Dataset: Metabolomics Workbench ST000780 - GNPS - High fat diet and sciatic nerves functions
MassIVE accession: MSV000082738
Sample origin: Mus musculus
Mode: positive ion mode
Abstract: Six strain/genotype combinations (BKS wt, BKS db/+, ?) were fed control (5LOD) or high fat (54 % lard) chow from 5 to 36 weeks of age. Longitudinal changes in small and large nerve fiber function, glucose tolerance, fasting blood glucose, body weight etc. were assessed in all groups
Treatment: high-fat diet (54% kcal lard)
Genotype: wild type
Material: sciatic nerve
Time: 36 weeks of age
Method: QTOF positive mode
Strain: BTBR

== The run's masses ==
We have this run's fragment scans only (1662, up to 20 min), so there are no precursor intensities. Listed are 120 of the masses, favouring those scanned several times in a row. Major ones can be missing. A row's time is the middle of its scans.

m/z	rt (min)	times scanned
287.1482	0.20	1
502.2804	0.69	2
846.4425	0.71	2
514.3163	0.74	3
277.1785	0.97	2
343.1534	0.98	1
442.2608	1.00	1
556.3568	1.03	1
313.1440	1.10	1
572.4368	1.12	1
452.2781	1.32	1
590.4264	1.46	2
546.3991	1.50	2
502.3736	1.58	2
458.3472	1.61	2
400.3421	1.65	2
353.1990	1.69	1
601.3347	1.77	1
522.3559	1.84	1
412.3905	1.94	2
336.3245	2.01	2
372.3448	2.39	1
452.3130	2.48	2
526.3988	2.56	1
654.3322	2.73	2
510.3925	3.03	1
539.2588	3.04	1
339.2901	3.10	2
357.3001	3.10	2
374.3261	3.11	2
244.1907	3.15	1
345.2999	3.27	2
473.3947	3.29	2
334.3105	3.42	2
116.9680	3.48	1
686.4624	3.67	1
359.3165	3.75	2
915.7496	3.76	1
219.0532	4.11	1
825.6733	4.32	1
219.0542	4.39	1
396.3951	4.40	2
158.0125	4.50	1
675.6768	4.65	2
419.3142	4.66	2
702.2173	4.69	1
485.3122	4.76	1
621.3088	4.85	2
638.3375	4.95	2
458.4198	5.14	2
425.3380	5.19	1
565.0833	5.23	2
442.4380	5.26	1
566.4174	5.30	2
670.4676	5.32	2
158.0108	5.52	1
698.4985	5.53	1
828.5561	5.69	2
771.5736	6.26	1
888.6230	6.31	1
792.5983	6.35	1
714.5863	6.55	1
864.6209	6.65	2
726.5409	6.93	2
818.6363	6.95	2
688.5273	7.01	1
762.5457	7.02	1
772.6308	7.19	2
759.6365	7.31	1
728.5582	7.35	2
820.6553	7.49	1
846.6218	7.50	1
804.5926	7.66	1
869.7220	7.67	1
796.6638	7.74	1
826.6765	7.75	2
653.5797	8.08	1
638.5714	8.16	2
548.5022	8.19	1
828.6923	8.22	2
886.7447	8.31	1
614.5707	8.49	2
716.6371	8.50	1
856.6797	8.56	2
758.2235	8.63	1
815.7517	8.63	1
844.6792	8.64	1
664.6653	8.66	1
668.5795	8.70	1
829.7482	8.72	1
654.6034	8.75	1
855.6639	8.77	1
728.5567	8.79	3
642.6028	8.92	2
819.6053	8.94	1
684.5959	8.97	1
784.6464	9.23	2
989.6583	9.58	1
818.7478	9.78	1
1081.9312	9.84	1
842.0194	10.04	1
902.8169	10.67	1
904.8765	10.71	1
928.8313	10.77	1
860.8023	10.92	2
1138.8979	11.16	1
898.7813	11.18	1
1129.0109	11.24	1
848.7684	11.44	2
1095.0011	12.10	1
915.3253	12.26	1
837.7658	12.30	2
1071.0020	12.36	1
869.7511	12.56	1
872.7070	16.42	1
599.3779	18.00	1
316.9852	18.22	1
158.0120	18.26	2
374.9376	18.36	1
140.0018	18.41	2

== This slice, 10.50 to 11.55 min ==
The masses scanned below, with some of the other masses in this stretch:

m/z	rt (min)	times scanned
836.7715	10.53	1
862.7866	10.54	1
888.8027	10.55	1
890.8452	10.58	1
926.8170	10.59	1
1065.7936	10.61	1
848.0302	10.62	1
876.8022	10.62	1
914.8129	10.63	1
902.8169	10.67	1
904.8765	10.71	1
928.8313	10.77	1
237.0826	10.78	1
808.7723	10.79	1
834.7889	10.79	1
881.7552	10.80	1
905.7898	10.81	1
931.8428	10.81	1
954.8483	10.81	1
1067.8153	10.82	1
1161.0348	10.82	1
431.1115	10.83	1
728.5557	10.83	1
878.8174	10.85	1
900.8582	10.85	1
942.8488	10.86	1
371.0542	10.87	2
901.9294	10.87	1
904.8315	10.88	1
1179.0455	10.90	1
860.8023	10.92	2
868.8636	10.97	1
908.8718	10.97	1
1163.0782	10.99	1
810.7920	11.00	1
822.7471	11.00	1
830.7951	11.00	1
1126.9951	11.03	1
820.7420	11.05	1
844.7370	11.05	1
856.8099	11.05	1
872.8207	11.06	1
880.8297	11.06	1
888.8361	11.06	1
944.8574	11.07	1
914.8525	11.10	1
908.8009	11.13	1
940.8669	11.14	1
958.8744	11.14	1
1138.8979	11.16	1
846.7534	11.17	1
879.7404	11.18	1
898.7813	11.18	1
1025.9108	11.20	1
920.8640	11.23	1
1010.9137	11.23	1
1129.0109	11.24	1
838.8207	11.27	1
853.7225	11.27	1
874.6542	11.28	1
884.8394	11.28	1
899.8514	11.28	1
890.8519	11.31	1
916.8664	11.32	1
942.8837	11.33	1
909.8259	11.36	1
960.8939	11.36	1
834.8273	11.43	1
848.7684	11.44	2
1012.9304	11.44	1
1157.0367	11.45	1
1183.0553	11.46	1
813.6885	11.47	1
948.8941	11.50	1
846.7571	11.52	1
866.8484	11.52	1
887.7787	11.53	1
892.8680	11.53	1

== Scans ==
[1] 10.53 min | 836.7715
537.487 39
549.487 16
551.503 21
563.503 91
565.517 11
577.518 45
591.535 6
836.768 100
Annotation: Lipid: TG 49:1 (C52H98O6, [M+NH4]+). Only the total of carbons and double bonds is known.
Annotated peaks: 537.487 C34H65O4+; 549.487 C35H65O4+; 551.503 C35H67O4+; 563.503 C36H67O4+; 565.517 C36H69O4+; 577.518 C37H69O4+; 591.535 C38H71O4+; 836.768 C52H102NO6+ (precursor)

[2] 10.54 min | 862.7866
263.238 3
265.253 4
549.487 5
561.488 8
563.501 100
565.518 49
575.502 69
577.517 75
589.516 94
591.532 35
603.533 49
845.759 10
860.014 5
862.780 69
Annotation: Level 3: TG 51:2 | C54H100O6 | [M+NH4]+. Only the total of carbons and double bonds is known.
Annotated peaks: 265.253 C18H33O+; 549.487 C35H65O4+; 561.488 C36H65O4+; 563.501 C36H67O4+; 565.518 C36H69O4+; 575.502 C37H67O4+; 577.517 C37H69O4+; 589.516 C38H69O4+; 591.532 C38H71O4+; 603.533 C39H71O4+; 845.759 C54H101O6+ loss of NH3; 862.780 C54H104NO6+ (precursor)

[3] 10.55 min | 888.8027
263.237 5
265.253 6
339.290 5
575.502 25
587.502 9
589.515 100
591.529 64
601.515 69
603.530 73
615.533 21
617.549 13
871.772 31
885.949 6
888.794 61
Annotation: [M+NH4]+ of TG 53:3, C56H102O6 (rule-based lipid annotation). Only the total of carbons and double bonds is known.
Annotated peaks: 263.237 C18H31O+; 265.253 C18H33O+; 339.290 C21H39O3+; 575.502 C37H67O4+; 587.502 C38H67O4+; 615.533 C40H71O4+; 617.549 C40H73O4+; 871.772 C56H103O6+ loss of NH3; 888.794 C56H106NO6+ (precursor)

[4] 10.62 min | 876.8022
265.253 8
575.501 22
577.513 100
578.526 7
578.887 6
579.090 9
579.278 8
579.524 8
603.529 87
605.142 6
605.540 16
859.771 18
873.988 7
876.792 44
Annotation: Ion formula probably C55H106NO6+. This spectrum alone may not be enough to confirm it.

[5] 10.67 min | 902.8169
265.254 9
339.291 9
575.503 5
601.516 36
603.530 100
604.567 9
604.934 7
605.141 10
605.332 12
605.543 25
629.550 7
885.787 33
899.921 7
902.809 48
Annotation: The ion is C57H108NO6+.

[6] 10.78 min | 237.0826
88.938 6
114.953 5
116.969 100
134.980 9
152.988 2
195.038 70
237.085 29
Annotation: Likely inorganic or metal-containing ion. Confidence 0.93.

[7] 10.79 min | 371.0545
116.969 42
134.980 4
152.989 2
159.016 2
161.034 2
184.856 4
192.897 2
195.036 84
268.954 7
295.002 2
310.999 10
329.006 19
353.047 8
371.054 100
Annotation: Likely metal adduct ion. Confidence 0.78.

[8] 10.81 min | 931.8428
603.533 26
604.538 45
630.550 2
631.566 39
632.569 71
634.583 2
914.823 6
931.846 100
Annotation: Ion formula probably C58H111N2O6+. This ion alone may not settle the call. Confidence 0.80.
Annotated peaks: 914.823 C58H108NO6+ loss of NH3; 931.846 C58H111N2O6+ (precursor)

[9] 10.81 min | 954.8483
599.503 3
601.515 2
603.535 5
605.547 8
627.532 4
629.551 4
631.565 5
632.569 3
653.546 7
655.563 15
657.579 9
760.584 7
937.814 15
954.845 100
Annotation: The ion is C61H112NO6+. Confidence 0.99.
Annotated peaks: 599.503 C39H67O4+; 601.515 C39H69O4+; 603.535 C39H71O4+; 605.547 C39H73O4+; 627.532 C41H71O4+; 629.551 C41H73O4+; 631.565 C41H75O4+; 655.563 C43H75O4+; 657.579 C43H77O4+; 954.845 C61H112NO6+ (precursor)

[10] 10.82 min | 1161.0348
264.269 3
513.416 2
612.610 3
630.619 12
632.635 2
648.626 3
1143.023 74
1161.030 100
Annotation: Ion C72H138NO9+, likely [M+H]+ of C72H137NO9; structure open. Confidence 0.76.
Annotated peaks: 1143.023 C72H136NO8+ loss of H2O; 1161.030 C72H138NO9+ (precursor)

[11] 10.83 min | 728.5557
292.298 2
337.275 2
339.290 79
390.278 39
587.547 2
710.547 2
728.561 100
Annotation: Ion C41H79NO7P+, likely [M+H]+ of C41H78NO7P; structure open. Confidence 1.00.
Annotated peaks: 339.290 C21H39O3+; 728.561 C41H79NO7P+ (precursor)

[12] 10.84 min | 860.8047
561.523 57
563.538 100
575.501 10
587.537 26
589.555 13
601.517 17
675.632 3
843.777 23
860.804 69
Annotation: C55H102O5, seen as [M+NH4]+: TG O-52:3. Only the total of carbons and double bonds is known.
Annotated peaks: 561.523 C37H69O3+; 563.538 C37H71O3+; 587.537 C39H71O3+; 860.804 C55H106NO5+ (precursor)

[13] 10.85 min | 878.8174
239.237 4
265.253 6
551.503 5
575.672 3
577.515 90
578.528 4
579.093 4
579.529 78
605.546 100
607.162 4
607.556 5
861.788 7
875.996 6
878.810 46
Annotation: Level 3: TG 52:1 | C55H104O6 | [M+NH4]+.
Annotated peaks: 265.253 C18H33O+; 551.503 C35H67O4+; 861.788 C55H105O6+ loss of NH3; 878.810 C55H108NO6+ (precursor)

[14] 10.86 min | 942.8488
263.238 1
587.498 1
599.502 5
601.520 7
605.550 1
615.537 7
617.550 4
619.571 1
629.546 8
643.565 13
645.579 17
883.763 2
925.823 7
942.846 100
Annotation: [M+NH4]+ of TG 57:4, C60H108O6 (rule-based lipid annotation). Sum composition; the individual chains are not resolved.
Annotated peaks: 263.238 C18H31O+; 599.502 C39H67O4+; 601.520 C39H69O4+; 605.550 C39H73O4+; 615.537 C40H71O4+; 617.550 C40H73O4+; 643.565 C42H75O4+; 645.579 C42H77O4+; 925.823 C60H109O6+ loss of NH3; 942.846 C60H112NO6+ (precursor)

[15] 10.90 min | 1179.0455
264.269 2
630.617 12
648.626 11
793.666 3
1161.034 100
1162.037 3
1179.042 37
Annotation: Ion C72H140NO10+, likely [M+H]+ of C72H139NO10; structure open. Confidence 0.97.
Possible structures for C72H139NO10 [M+H]+ (probability): CCCCCCCCCCCCCC=CC(O)C(COC1OC(CO)C(O)C(O)C1OC(=O)CCCCCCCCCCCCCCCCCCCCCCC)NC(=O)C(O)CCCCCCCCCCCCCCCCCCCCCC: 25%; not listed: 75%
Annotated peaks: 1161.034 C72H138NO9+ loss of H2O; 1179.042 C72H140NO10+ (precursor)

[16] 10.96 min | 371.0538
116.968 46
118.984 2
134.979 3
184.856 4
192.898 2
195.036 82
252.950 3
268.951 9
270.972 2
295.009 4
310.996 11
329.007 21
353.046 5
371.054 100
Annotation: Likely metal adduct ion. Confidence 0.78.

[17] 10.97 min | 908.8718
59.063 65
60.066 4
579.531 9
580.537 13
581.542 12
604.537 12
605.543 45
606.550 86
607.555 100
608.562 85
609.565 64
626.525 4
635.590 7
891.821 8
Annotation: The ion is C57H114NO6+.

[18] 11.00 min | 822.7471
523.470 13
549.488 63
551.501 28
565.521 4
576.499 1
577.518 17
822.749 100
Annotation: Ion C51H100NO6+, likely [M+NH4]+ of C51H96O6; structure open. Confidence 0.98.
Annotated peaks: 523.470 C33H63O4+; 549.488 C35H65O4+; 551.501 C35H67O4+; 565.521 C36H69O4+; 577.518 C37H69O4+; 822.749 C51H100NO6+ (precursor)

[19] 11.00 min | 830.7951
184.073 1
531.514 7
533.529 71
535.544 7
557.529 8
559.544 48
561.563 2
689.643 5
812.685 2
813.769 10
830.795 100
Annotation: Neutral losses: NH3 to 813.769. No formula scored well. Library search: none. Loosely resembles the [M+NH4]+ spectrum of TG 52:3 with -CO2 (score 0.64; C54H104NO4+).

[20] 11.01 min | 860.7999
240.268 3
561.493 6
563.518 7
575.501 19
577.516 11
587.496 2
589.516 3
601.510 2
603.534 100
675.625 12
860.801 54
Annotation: Ion C55H106NO5+, likely [M+NH4]+ of C55H102O5; structure open. Confidence 0.95.
Annotated peaks: 575.501 C37H67O4+; 577.516 C37H69O4+; 603.534 C39H71O4+; 675.625 C44H83O4+; 860.801 C55H106NO5+ (precursor)

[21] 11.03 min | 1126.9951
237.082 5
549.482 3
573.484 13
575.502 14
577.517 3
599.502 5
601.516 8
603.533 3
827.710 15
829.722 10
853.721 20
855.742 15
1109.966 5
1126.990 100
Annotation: Ion formula probably C71H132NO8+.

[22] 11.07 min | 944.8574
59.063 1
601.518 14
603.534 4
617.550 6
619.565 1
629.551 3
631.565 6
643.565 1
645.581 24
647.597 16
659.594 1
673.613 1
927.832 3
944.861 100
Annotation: Ion C60H114NO6+, likely [M+NH4]+ of C60H110O6; structure open. Confidence 0.99. Class: Glycerolipids.
Annotated peaks: 601.518 C39H69O4+; 603.534 C39H71O4+; 617.550 C40H73O4+; 619.565 C40H75O4+; 629.551 C41H73O4+; 631.565 C41H75O4+; 643.565 C42H75O4+; 645.581 C42H77O4+; 647.597 C42H79O4+; 659.594 C43H79O4+; 673.613 C44H81O4+; 927.832 C60H111O6+ loss of NH3; 944.861 C60H114NO6+ (precursor)

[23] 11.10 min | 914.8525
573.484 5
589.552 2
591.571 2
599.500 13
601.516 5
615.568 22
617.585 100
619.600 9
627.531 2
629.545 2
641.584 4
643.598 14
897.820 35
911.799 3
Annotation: The ion is C59H112NO5+. Confidence 0.93.
Annotated peaks: 573.484 C37H65O4+; 601.516 C39H69O4+; 615.568 C41H75O3+; 617.585 C41H77O3+; 619.600 C41H79O3+

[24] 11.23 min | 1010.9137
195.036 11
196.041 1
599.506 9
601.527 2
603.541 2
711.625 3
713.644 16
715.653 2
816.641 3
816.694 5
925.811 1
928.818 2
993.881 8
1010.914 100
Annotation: Lipid: TG 62:5 (C65H116O6, [M+NH4]+). Only the total of carbons and double bonds is known.
Annotated peaks: 599.506 C39H67O4+; 711.625 C47H83O4+; 713.644 C47H85O4+; 993.881 C65H117O6+ loss of NH3; 1010.914 C65H120NO6+ (precursor)

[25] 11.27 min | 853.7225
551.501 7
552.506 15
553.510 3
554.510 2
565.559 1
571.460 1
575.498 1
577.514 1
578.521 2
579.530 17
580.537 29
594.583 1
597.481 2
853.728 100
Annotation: The ion is C53H98NaO6+. This ion alone may not settle the call.

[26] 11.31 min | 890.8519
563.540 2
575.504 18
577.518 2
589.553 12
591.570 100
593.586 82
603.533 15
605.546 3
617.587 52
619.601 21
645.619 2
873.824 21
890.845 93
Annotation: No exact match. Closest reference: TG 56:2 ([M+NH4]+ 932.8641), shifted by -42.0106 (-C2H2O). (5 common, 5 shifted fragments) Ion C57H112NO5+, neutral C57H108O5. The scaffold is a hypothesis.
Annotated peaks: 563.540 C37H71O3+; 577.518 C37H69O4+; 589.553 C39H73O3+; 591.570 C39H75O3+; 593.586 C39H77O3+; 617.587 C41H77O3+; 890.845 C57H112NO5+ (precursor)

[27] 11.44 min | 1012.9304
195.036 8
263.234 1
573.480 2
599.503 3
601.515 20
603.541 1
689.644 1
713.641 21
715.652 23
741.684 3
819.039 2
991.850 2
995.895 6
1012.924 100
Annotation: The ion is C65H122NO6+. Confidence 1.00. Class: Glycerolipids.
Annotated peaks: 599.503 C39H67O4+; 689.644 C45H85O4+; 713.641 C47H85O4+; 715.652 C46H85NO4+•; 995.895 C65H119O6+ loss of NH3; 1012.924 C65H122NO6+ (precursor)

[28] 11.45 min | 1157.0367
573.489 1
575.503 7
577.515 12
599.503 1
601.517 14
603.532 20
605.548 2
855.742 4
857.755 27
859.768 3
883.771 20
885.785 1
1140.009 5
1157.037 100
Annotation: Ion C73H138NO8+, likely [M+NH4]+ of C73H134O8; structure open. Confidence 0.97.
Possible structures for C73H134O8 [M+NH4]+ (probability): CCCCCC=CCC=CCCCCCCCC(=O)OC(COC(=O)CCCCCCCC=CCCCCCCCC)COC(=O)CCCCCC(CCCCCCCCCCC)OC(=O)CCCCCCCCCCCCCCC (in silico): 6%; CCCCCC=CCC=CCCCCCCCC(=O)OC(COC(=O)CCCCCCCC=CCCCCCCCC)COC(=O)CCCCCCCC(CCCCCCCCC)OC(=O)CCCCCCCCCCCCCCC (in silico): 5%; CCCCCC=CCC=CCCCCCCCC(=O)OC(COC(=O)CCCCCCCC=CCCCCCCCC)COC(=O)CCCC(CCCCCCCCCCCCC)OC(=O)CCCCCCCCCCCCCCC (in silico): 3%; not listed: 86%
Annotated peaks: 855.742 C55H99O6+; 857.755 C55H101O6+; 859.768 C54H101NO6+•; 883.771 C57H103O6+; 885.785 C57H105O6+; 1140.009 C73H135O8+ loss of NH3; 1157.037 C73H138NO8+ (precursor)

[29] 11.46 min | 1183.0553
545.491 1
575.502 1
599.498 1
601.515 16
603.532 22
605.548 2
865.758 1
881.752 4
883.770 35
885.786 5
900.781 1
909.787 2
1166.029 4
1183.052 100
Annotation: Ion C75H140NO8+, likely [M+NH4]+ of C75H136O8; structure open. Confidence 0.94.
Annotated peaks: 881.752 C56H99NO6+•; 883.770 C57H103O6+; 885.786 C57H105O6+; 909.787 C59H105O6+; 1166.029 C75H137O8+ loss of NH3; 1183.052 C75H140NO8+ (precursor)

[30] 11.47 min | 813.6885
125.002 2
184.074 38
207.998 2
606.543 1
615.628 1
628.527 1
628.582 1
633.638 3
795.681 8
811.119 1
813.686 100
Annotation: Ion C47H94N2O6P+, likely [M+H]+ of C47H93N2O6P; structure open. Confidence 0.96.
Annotated peaks: 184.074 C5H15NO4P+; 813.686 C47H94N2O6P+ (precursor)

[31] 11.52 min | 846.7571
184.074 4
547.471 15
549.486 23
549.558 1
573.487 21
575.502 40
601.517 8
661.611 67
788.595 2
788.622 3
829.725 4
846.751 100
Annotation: Level 3: TG 50:3 | C53H96O6 | [M+NH4]+.
Annotated peaks: 547.471 C35H63O4+; 549.486 C35H65O4+; 573.487 C37H65O4+; 575.502 C37H67O4+; 601.517 C39H69O4+; 661.611 C43H81O4+; 829.725 C53H97O6+ loss of NH3; 846.751 C53H100NO6+ (precursor)

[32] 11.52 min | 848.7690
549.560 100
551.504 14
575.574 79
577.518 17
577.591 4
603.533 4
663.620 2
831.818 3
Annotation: Ion C53H102NO6+, likely [M+NH4]+ of C53H98O6; structure open. Confidence 1.00.
Annotated peaks: 549.560 C37H73O2+; 551.504 C35H67O4+; 575.574 C39H75O2+; 577.518 C37H69O4+; 577.591 C39H77O2+

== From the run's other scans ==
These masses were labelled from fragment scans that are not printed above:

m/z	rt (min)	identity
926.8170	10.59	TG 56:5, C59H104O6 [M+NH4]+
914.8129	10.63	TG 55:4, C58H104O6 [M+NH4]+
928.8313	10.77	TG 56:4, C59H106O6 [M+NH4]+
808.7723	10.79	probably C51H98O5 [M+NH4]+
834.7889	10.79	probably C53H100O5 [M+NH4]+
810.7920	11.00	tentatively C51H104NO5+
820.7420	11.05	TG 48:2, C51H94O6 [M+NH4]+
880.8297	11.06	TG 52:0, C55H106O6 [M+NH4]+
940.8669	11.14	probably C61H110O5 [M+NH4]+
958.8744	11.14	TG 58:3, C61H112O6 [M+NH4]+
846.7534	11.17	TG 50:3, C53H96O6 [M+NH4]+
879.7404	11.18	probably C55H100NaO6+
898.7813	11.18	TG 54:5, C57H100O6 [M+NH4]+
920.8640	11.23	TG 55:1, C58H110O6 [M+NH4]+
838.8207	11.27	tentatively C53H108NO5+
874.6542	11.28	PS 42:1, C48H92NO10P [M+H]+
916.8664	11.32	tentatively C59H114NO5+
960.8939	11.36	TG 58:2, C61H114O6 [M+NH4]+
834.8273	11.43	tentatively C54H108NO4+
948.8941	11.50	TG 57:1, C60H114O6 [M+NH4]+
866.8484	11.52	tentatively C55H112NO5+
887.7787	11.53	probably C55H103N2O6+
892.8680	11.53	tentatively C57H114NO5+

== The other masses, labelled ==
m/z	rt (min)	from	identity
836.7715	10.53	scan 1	TG 49:1, C52H98O6 [M+NH4]+
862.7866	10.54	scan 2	TG 51:2, C54H100O6 [M+NH4]+
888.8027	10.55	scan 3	TG 53:3, C56H102O6 [M+NH4]+
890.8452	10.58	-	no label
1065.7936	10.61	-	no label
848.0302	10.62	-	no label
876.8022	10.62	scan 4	tentatively C55H106NO6+
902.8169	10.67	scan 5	probably C57H108NO6+
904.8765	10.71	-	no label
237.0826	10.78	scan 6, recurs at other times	probably an inorganic or metal-containing ion (perhaps background, or a peak's tail)
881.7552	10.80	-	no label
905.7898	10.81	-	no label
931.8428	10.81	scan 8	tentatively C58H111N2O6+
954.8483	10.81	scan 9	C61H112NO6+
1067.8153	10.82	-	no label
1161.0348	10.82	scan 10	probably C72H137NO9 [M+H]+
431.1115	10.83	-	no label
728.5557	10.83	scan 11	probably C41H78NO7P [M+H]+
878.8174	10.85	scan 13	TG 52:1, C55H104O6 [M+NH4]+
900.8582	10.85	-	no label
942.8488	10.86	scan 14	TG 57:4, C60H108O6 [M+NH4]+
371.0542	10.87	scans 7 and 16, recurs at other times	probably a metal adduct ion (perhaps background, or a peak's tail)
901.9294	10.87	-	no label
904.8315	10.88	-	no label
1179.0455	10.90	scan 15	probably C72H139NO10 [M+H]+
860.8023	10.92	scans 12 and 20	putatively TG O-52:3, C55H102O5 [M+NH4]+
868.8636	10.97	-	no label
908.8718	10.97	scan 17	probably C57H114NO6+
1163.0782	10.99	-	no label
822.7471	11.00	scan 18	probably C51H96O6 [M+NH4]+
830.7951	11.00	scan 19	no label
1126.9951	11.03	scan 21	tentatively C71H132NO8+
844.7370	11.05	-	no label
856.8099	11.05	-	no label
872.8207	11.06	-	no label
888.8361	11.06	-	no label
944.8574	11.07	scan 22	probably C60H110O6 [M+NH4]+
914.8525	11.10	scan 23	C59H112NO5+
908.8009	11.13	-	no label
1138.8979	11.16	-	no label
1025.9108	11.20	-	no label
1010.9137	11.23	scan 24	TG 62:5, C65H116O6 [M+NH4]+
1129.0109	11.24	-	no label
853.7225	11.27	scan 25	probably C53H98NaO6+
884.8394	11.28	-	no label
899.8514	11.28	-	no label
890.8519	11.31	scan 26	probably C57H108O5 [M+NH4]+
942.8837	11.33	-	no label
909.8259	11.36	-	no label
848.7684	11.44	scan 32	probably C53H98O6 [M+NH4]+
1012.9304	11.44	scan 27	C65H122NO6+
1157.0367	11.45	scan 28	probably C73H134O8 [M+NH4]+
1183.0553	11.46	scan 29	probably C75H136O8 [M+NH4]+
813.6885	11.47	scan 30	probably C47H93N2O6P [M+H]+
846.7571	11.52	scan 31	TG 50:3, C53H96O6 [M+NH4]+